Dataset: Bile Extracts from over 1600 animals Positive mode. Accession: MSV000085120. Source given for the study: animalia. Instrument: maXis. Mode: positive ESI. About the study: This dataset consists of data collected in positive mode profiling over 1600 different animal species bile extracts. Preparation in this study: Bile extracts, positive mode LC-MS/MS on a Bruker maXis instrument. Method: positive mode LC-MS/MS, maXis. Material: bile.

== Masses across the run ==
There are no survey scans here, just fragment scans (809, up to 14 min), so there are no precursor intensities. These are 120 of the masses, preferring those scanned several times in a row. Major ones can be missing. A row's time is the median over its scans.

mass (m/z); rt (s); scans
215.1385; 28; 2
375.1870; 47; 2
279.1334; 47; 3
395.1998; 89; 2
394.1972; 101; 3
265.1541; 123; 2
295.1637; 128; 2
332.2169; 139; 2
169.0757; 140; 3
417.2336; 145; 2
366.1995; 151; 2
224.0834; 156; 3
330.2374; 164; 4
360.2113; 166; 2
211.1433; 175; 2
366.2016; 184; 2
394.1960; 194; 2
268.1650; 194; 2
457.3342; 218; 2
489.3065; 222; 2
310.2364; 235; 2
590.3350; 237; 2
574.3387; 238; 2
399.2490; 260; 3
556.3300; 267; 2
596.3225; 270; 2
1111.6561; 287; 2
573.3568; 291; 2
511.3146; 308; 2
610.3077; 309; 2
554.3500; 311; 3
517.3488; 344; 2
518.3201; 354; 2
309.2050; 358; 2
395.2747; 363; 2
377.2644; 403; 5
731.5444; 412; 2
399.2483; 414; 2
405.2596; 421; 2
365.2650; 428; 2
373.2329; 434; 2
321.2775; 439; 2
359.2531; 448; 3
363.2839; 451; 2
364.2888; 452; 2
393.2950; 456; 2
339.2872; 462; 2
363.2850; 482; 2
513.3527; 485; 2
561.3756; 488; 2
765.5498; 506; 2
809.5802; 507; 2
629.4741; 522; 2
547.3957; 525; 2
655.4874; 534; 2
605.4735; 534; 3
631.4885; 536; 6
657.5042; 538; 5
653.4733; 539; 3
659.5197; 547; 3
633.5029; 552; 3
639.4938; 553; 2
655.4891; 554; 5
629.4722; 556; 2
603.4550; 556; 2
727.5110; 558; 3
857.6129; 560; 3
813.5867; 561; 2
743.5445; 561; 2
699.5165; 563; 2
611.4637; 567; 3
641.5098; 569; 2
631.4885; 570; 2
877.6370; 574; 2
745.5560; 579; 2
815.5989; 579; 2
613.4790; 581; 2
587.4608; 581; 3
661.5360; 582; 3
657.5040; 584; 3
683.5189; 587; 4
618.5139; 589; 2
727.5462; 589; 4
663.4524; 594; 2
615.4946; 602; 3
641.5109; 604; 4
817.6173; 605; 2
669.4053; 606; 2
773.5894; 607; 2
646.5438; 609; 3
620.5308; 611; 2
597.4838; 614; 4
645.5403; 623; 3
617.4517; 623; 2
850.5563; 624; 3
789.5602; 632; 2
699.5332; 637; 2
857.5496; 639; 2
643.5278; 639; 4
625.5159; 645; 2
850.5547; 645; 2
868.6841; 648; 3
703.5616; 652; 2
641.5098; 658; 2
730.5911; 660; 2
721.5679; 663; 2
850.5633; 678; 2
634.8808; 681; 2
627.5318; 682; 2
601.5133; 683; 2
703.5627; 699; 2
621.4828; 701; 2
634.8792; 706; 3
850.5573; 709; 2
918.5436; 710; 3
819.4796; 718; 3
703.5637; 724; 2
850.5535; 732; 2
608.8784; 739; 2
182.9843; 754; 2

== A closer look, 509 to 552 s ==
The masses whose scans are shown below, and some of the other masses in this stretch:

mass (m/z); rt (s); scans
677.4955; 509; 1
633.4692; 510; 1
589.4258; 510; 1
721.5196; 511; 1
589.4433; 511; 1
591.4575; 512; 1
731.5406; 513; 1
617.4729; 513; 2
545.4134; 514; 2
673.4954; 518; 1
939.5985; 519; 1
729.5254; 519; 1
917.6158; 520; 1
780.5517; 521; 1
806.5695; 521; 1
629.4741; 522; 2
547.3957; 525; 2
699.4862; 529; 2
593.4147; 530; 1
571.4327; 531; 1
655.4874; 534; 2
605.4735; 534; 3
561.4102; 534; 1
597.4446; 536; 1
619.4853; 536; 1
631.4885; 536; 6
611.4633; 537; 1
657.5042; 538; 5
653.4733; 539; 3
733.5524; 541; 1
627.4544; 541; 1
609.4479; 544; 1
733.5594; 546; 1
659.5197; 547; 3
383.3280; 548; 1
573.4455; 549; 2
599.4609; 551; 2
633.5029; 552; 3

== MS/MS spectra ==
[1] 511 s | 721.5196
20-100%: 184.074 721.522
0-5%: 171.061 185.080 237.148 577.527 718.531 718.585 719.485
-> Tentatively the lipid SM 36:6;O2 (C41H73N2O6P, [M+H]+). This scan alone may not settle the call.
Fragment ions: 237.148: C14H21O3+; 577.527: C36H69N2O3+ (C5H5O3P lost); 721.522: C41H74N2O6P+ (precursor)

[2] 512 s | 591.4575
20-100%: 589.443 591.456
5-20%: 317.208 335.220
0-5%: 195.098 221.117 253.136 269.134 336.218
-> Tentative composition C36H63O6+. This scan alone may not settle the call.

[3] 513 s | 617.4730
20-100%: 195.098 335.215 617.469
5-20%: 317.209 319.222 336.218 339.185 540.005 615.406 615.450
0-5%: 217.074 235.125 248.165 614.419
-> C36H66NaO6+; most likely C36H66O6 as [M+Na]+. No structure assigned. Class: Fatty Acyls. This scan alone may not settle the call.
Fragment ions: 195.098: C9H16NaO3+; 319.222: C18H32NaO3+; 335.215: C18H32NaO4+; 617.469: C36H66NaO6+ (precursor)

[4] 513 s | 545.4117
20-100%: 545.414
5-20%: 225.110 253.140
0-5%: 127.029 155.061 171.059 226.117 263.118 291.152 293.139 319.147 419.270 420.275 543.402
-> Tentative composition C32H58NaO5+. This scan alone may not settle the call.

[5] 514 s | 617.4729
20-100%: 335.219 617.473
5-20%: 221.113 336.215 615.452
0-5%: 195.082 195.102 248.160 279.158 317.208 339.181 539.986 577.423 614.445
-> C36H66NaO6+; most likely C36H66O6 as [M+Na]+. No structure assigned. Class: Fatty Acyls. This scan alone may not settle the call.
Fragment ions: 195.102: C11H15O3+; 221.113: C11H18NaO3+; 279.158: C16H23O4+; 617.473: C36H66NaO6+ (precursor)

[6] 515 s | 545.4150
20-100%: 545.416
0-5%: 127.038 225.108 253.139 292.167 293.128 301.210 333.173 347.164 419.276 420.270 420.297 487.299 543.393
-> Tentative composition C32H58NaO5+. This scan alone may not settle the call.

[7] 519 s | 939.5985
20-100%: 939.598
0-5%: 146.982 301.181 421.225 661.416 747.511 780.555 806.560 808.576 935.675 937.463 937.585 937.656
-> Tentative composition C51H88O13P+. This scan alone may not settle the call.

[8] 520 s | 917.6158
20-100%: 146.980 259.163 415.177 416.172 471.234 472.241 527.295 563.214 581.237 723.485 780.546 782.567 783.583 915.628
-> [M+H]+ of C56H84O10; best candidate, uncertain: CC(C)(C)c1cc(CCC(=O)OCC(CO)(COC(=O)CCc2cc(C(C)(C)C)c(O)c(C(C)(C)C)c2)COC(=O)CCc2cc(C(C)(C)C)c(O)c(C(C)(C)C)c2)cc(C(C)(C)C)c1O. This scan alone may not settle the call.
Fragment ions: 471.234: C27H35O7+; 527.295: C31H43O7+; 581.237: C32H37O10+; 723.485: C44H67O8+ (C12H18O2 lost); 783.583: C52H79O5+ (C4H6O5 lost)
Ranked candidates for C56H84O10 [M+H]+: CC(C)(C)c1cc(CCC(=O)OCC(CO)(COC(=O)CCc2cc(C(C)(C)C)c(O)c(C(C)(C)C)c2)COC(=O)CCc2cc(C(C)(C)C)c(O)c(C(C)(C)C)c2)cc(C(C)(C)C)c1O: 67%; not listed: 33%

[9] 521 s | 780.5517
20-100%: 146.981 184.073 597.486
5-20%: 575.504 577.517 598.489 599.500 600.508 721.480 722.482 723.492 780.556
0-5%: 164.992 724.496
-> Tentative composition C42H80NNaO8P+. Class: Glycerophospholipids.
Fragment ions: 146.981: C2H5NaO4P+; 575.504: C37H67O4+; 721.480: C39H71NaO8P+ (C3H9N lost); 723.492: C39H73NaO8P+ (C3H7N lost); 780.556: C42H80NNaO8P+ (precursor)

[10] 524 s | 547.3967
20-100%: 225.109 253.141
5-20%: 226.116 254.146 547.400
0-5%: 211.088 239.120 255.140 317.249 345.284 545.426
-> C33H55O6+; most likely C33H54O6 as [M+H]+. No structure assigned. This scan alone may not settle the call.
Fragment ions: 253.141: C14H21O4+; 547.400: C33H55O6+ (precursor)
Ranked candidates for C33H54O6 [M+H]+: COC(=O)CCCCCCCCCCCCCCCCCCCCCOC(=O)C=Cc1ccc(O)c(OC)c1: 13%; COc1cc(C=CC(=O)OCCCCCCCCCCCCCCCCCCCCCCC(=O)O)ccc1O (in silico): 5%; not listed: 82%

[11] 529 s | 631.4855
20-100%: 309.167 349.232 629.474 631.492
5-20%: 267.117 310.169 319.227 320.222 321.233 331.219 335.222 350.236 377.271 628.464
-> C37H68NaO6+; most likely C37H68O6 as [M+Na]+. No structure assigned. This scan alone may not settle the call.
Fragment ions: 319.227: C20H31O3+; 335.222: C20H31O4+; 349.232: C19H34NaO4+; 631.492: C37H68NaO6+ (precursor)

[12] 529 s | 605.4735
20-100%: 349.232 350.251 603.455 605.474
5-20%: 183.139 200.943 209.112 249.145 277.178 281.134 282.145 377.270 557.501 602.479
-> Tentative composition C37H65O6+.

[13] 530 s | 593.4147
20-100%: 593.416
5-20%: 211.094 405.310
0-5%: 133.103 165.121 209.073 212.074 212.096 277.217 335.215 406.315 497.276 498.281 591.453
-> [M+Na]+ of C36H58O5; best candidate, uncertain: CC(C)CCCC(C)C1CCC2C3C(=O)C=C4CC(OC(=O)CCCCCCCC(=O)O)CCC4(C)C3CCC12C. Class: Steroids and steroid derivatives. This scan alone may not settle the call.
Fragment ions: 211.094: C9H16NaO4+; 277.217: C18H29O2+; 593.416: C36H58NaO5+ (precursor)
Ranked candidates for C36H58O5 [M+Na]+: CC(C)CCCC(C)C1CCC2C3C(=O)C=C4CC(OC(=O)CCCCCCCC(=O)O)CCC4(C)C3CCC12C: 59%; CC(C)CCC(=O)C(C)C1CCC2C3CC=C4CC(OC(=O)CCCCCCCC(=O)O)CCC4(C)C3CCC12C: 4%; not listed: 37%

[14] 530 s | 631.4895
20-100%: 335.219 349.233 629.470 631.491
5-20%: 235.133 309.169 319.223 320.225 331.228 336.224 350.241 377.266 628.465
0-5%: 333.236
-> Tentative composition C37H68NaO6+. Class: Glycerolipids. This scan alone may not settle the call.
Fragment ions: 235.133: C14H19O3+; 309.169: C17H25O5+; 319.223: C18H32NaO3+; 331.228: C21H31O3+; 333.236: C19H34NaO3+; 631.491: C37H68NaO6+ (precursor)

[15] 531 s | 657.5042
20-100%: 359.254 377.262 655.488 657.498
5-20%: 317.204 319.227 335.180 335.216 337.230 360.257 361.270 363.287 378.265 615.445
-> Tentative composition C39H70NaO6+.
Fragment ions: 319.227: C20H31O3+; 335.216: C18H32NaO4+; 359.254: C21H36NaO3+; 377.262: C21H38NaO4+; 657.498: C39H70NaO6+ (precursor)

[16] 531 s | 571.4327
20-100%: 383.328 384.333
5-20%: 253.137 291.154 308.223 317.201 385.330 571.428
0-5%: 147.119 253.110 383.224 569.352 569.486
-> Elutes with scan 13, and together they fit one molecule, C36H58O5, as [M+Na]+ there and [M+H]+ here. [M+H]+ of C36H58O5; best candidate, uncertain: CC(C)CCCC(C)C1CCC2C3C(=O)C=C4CC(OC(=O)CCCCCCCC(=O)O)CCC4(C)C3CCC12C. Class: Steroids and steroid derivatives. This ion alone may not settle the call.
Fragment ions: 383.328: C27H43O+ (C9H16O4 lost); 385.330: C23H45O4+ (C13H14O lost); 571.428: C36H59O5+ (precursor)

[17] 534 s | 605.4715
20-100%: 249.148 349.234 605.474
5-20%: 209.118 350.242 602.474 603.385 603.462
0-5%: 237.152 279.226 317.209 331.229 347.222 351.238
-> Tentative composition C35H66NaO6+.
Fragment ions: 209.118: C12H17O3+; 249.148: C15H21O3+; 349.234: C19H34NaO4+; 605.474: C35H66NaO6+ (precursor)

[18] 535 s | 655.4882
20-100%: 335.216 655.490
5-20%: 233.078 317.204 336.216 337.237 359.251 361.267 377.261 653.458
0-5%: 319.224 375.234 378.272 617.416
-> Tentative composition C39H68NaO6+. This scan alone may not settle the call.
Fragment ions: 233.078: C11H14NaO4+; 335.216: C18H32NaO4+; 337.237: C20H33O4+; 361.267: C21H38NaO3+; 655.490: C39H68NaO6+ (precursor)

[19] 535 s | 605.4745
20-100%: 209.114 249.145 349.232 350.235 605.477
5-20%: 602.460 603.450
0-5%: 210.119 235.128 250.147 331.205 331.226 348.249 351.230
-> Tentative composition C35H66NaO6+.
Fragment ions: 209.114: C10H18NaO3+; 249.145: C13H22NaO3+; 331.226: C21H31O3+; 349.232: C19H34NaO4+; 605.477: C35H66NaO6+ (precursor)

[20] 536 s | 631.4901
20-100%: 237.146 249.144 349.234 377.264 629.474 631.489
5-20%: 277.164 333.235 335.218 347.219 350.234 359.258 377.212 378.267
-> C37H68NaO6+; most likely C37H68O6 as [M+Na]+. No structure assigned. Class: Glycerolipids. This scan alone may not settle the call.
Fragment ions: 249.144: C13H22NaO3+; 277.164: C13H25O6+; 377.264: C21H38NaO4+; 631.489: C37H68NaO6+ (precursor)

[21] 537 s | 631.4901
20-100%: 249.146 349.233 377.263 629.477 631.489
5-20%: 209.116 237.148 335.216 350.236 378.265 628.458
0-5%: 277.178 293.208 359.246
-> C37H68NaO6+; most likely C37H68O6 as [M+Na]+. No structure assigned. Class: Glycerolipids. This scan alone may not settle the call.
Fragment ions: 209.116: C12H17O3+; 237.148: C14H21O3+; 335.216: C18H32NaO4+; 349.233: C19H34NaO4+; 377.263: C21H38NaO4+; 631.489: C37H68NaO6+ (precursor)

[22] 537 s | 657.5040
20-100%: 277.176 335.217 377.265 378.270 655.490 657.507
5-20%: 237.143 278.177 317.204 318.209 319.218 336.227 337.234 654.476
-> C39H70NaO6+; most likely C39H70O6 as [M+Na]+. No structure assigned.
Fragment ions: 237.143: C12H22NaO3+; 277.176: C15H26NaO3+; 335.217: C18H32NaO4+; 657.507: C39H70NaO6+ (precursor)

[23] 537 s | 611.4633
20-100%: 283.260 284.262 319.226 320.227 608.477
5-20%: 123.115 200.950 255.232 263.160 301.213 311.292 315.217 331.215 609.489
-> C37H64NaO5+; most likely C37H64O5 as [M+Na]+. No structure assigned. This scan alone may not settle the call.
Fragment ions: 255.232: C16H31O2+; 263.160: C14H24NaO3+; 283.260: C18H35O2+; 311.292: C20H39O2+; 315.217: C17H31O5+; 319.226: C20H31O3+

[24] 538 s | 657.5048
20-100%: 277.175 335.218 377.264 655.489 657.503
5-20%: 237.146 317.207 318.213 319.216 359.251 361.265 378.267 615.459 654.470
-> C39H70NaO6+; most likely C39H70O6 as [M+Na]+. No structure assigned.
Fragment ions: 277.175: C15H26NaO3+; 317.207: C18H30NaO3+; 615.459: C36H64NaO6+ (C3H6 lost); 657.503: C39H70NaO6+ (precursor)

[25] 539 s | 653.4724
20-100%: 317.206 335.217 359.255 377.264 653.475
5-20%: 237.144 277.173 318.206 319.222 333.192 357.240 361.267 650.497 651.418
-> Comes out with scan 11, and together they fit one molecule, C37H68O6, as [M+Na]+ there and [M+2Na-H]+ here. Going by this scan only: Ranked ion formulas (unconfirmed): C36H65N2O8+, score 0.11.

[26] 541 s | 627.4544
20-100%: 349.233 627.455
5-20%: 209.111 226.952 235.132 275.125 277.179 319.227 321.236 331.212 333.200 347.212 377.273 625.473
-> Tentative composition C37H64NaO6+. This ion alone may not settle the call.
Fragment ions: 235.132: C14H19O3+; 277.179: C17H25O3+; 319.227: C20H31O3+; 331.212: C17H31O6+; 333.200: C18H30NaO4+; 349.233: C19H34NaO4+; 627.455: C37H64NaO6+ (precursor)

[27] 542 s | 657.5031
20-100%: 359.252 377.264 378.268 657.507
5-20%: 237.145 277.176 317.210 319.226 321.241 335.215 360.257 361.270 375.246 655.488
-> C39H70NaO6+; most likely C39H70O6 as [M+Na]+. No structure assigned.
Fragment ions: 237.145: C12H22NaO3+; 277.176: C15H26NaO3+; 319.226: C20H31O3+; 335.215: C18H32NaO4+; 359.252: C21H36NaO3+; 377.264: C21H38NaO4+; 657.507: C39H70NaO6+ (precursor)

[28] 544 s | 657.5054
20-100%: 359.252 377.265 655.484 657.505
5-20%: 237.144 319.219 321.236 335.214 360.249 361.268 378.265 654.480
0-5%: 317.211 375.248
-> C39H70NaO6+; most likely C39H70O6 as [M+Na]+. No structure assigned.
Fragment ions: 237.144: C12H22NaO3+; 317.211: C20H29O3+; 321.236: C18H34NaO3+; 359.252: C21H36NaO3+; 361.268: C21H38NaO3+; 375.248: C21H36NaO4+; 657.505: C39H70NaO6+ (precursor)

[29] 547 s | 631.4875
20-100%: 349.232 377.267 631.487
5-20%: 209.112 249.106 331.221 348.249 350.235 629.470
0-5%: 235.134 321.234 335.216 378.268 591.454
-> C37H68NaO6+; most likely C37H68O6 as [M+Na]+. No structure assigned. Class: Glycerolipids. This scan alone may not settle the call.
Fragment ions: 235.134: C14H19O3+; 331.221: C19H32NaO3+; 335.216: C18H32NaO4+; 349.232: C19H34NaO4+; 591.454: C34H64NaO6+ (C3H4 lost); 631.487: C37H68NaO6+ (precursor)

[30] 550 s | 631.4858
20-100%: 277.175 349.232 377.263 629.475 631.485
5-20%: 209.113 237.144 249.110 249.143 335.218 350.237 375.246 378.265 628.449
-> C37H68NaO6+; most likely C37H68O6 as [M+Na]+. No structure assigned. Class: Glycerolipids. This scan alone may not settle the call.
Fragment ions: 209.113: C10H18NaO3+; 237.144: C12H22NaO3+; 277.175: C15H26NaO3+; 349.232: C19H34NaO4+; 375.246: C21H36NaO4+; 377.263: C21H38NaO4+; 631.485: C37H68NaO6+ (precursor)

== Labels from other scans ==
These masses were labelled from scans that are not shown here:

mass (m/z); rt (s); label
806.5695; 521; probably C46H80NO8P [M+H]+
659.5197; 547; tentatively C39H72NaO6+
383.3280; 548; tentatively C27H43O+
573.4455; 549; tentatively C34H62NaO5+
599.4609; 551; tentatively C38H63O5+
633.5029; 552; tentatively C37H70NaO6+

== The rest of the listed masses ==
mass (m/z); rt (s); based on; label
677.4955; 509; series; probably a PEG-type polymer or detergent, in a series with steps of C2H4O
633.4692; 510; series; probably a PEG-type polymer or detergent, in a series with steps of C2H4O
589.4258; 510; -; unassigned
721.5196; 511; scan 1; tentatively SM 36:6;O2, C41H73N2O6P [M+H]+
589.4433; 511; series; probably a PEG-type polymer or detergent, in a series with steps of C2H4O
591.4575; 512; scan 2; tentatively C36H63O6+
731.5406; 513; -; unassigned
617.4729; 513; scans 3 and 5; probably C36H66O6 [M+Na]+
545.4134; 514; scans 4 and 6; tentatively C32H58NaO5+, in a PEG-type series, so probably a contaminant
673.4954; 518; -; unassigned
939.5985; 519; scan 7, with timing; tentatively C51H88O13P+, though it may just be [M+Na]+ of the molecule that gives 917.6158 (C56H84O10), usually a lab contaminant
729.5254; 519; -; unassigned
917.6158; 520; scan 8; tentatively CC(C)(C)c1cc(CCC(=O)OCC(CO)(COC(=O)CCc2cc(C(C)(C)C)c(O)c(C(C)(C)C)c2)COC(=O)CCc2cc(C(C)(C)C)c(O)c(C(C)(C)C)c2)cc(C(C)(C)C)c1O, C56H84O10 [M+H]+, usually a lab contaminant
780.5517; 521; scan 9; tentatively C42H80NNaO8P+
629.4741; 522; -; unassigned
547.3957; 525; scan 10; probably C33H54O6 [M+H]+
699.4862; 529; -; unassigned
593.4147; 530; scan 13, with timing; probably [M+Na]+ of the molecule that gives 571.4327 (C36H58O5)
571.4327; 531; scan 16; tentatively CC(C)CCCC(C)C1CCC2C3C(=O)C=C4CC(OC(=O)CCCCCCCC(=O)O)CCC4(C)C3CCC12C, C36H58O5 [M+H]+
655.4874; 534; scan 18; tentatively C39H68NaO6+
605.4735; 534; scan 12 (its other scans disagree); tentatively C37H65O6+
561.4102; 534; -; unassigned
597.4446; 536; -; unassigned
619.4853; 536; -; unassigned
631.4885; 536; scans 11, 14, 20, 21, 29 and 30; probably C37H68O6 [M+Na]+
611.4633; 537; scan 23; probably C37H64O5 [M+Na]+
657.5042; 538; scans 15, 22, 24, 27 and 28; probably C39H70O6 [M+Na]+
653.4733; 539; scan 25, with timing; probably [M+2Na-H]+ of the molecule that gives 631.4885 (C37H68O6)
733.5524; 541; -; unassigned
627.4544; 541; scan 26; tentatively C37H64NaO6+
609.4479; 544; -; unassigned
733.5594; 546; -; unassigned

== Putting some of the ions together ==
- At 531 s, 2 masses probably come from one molecule, tentatively CC(C)CCCC(C)C1CCC2C3C(=O)C=C4CC(OC(=O)CCCCCCCC(=O)O)CCC4(C)C3CCC12C (C36H58O5): 571.4327 [M+H]+ and 593.4147 [M+Na]+.
- At 536 s, 2 masses probably come from one molecule, C37H68O6: 631.4885 [M+Na]+ and 653.4733 [M+2Na-H]+.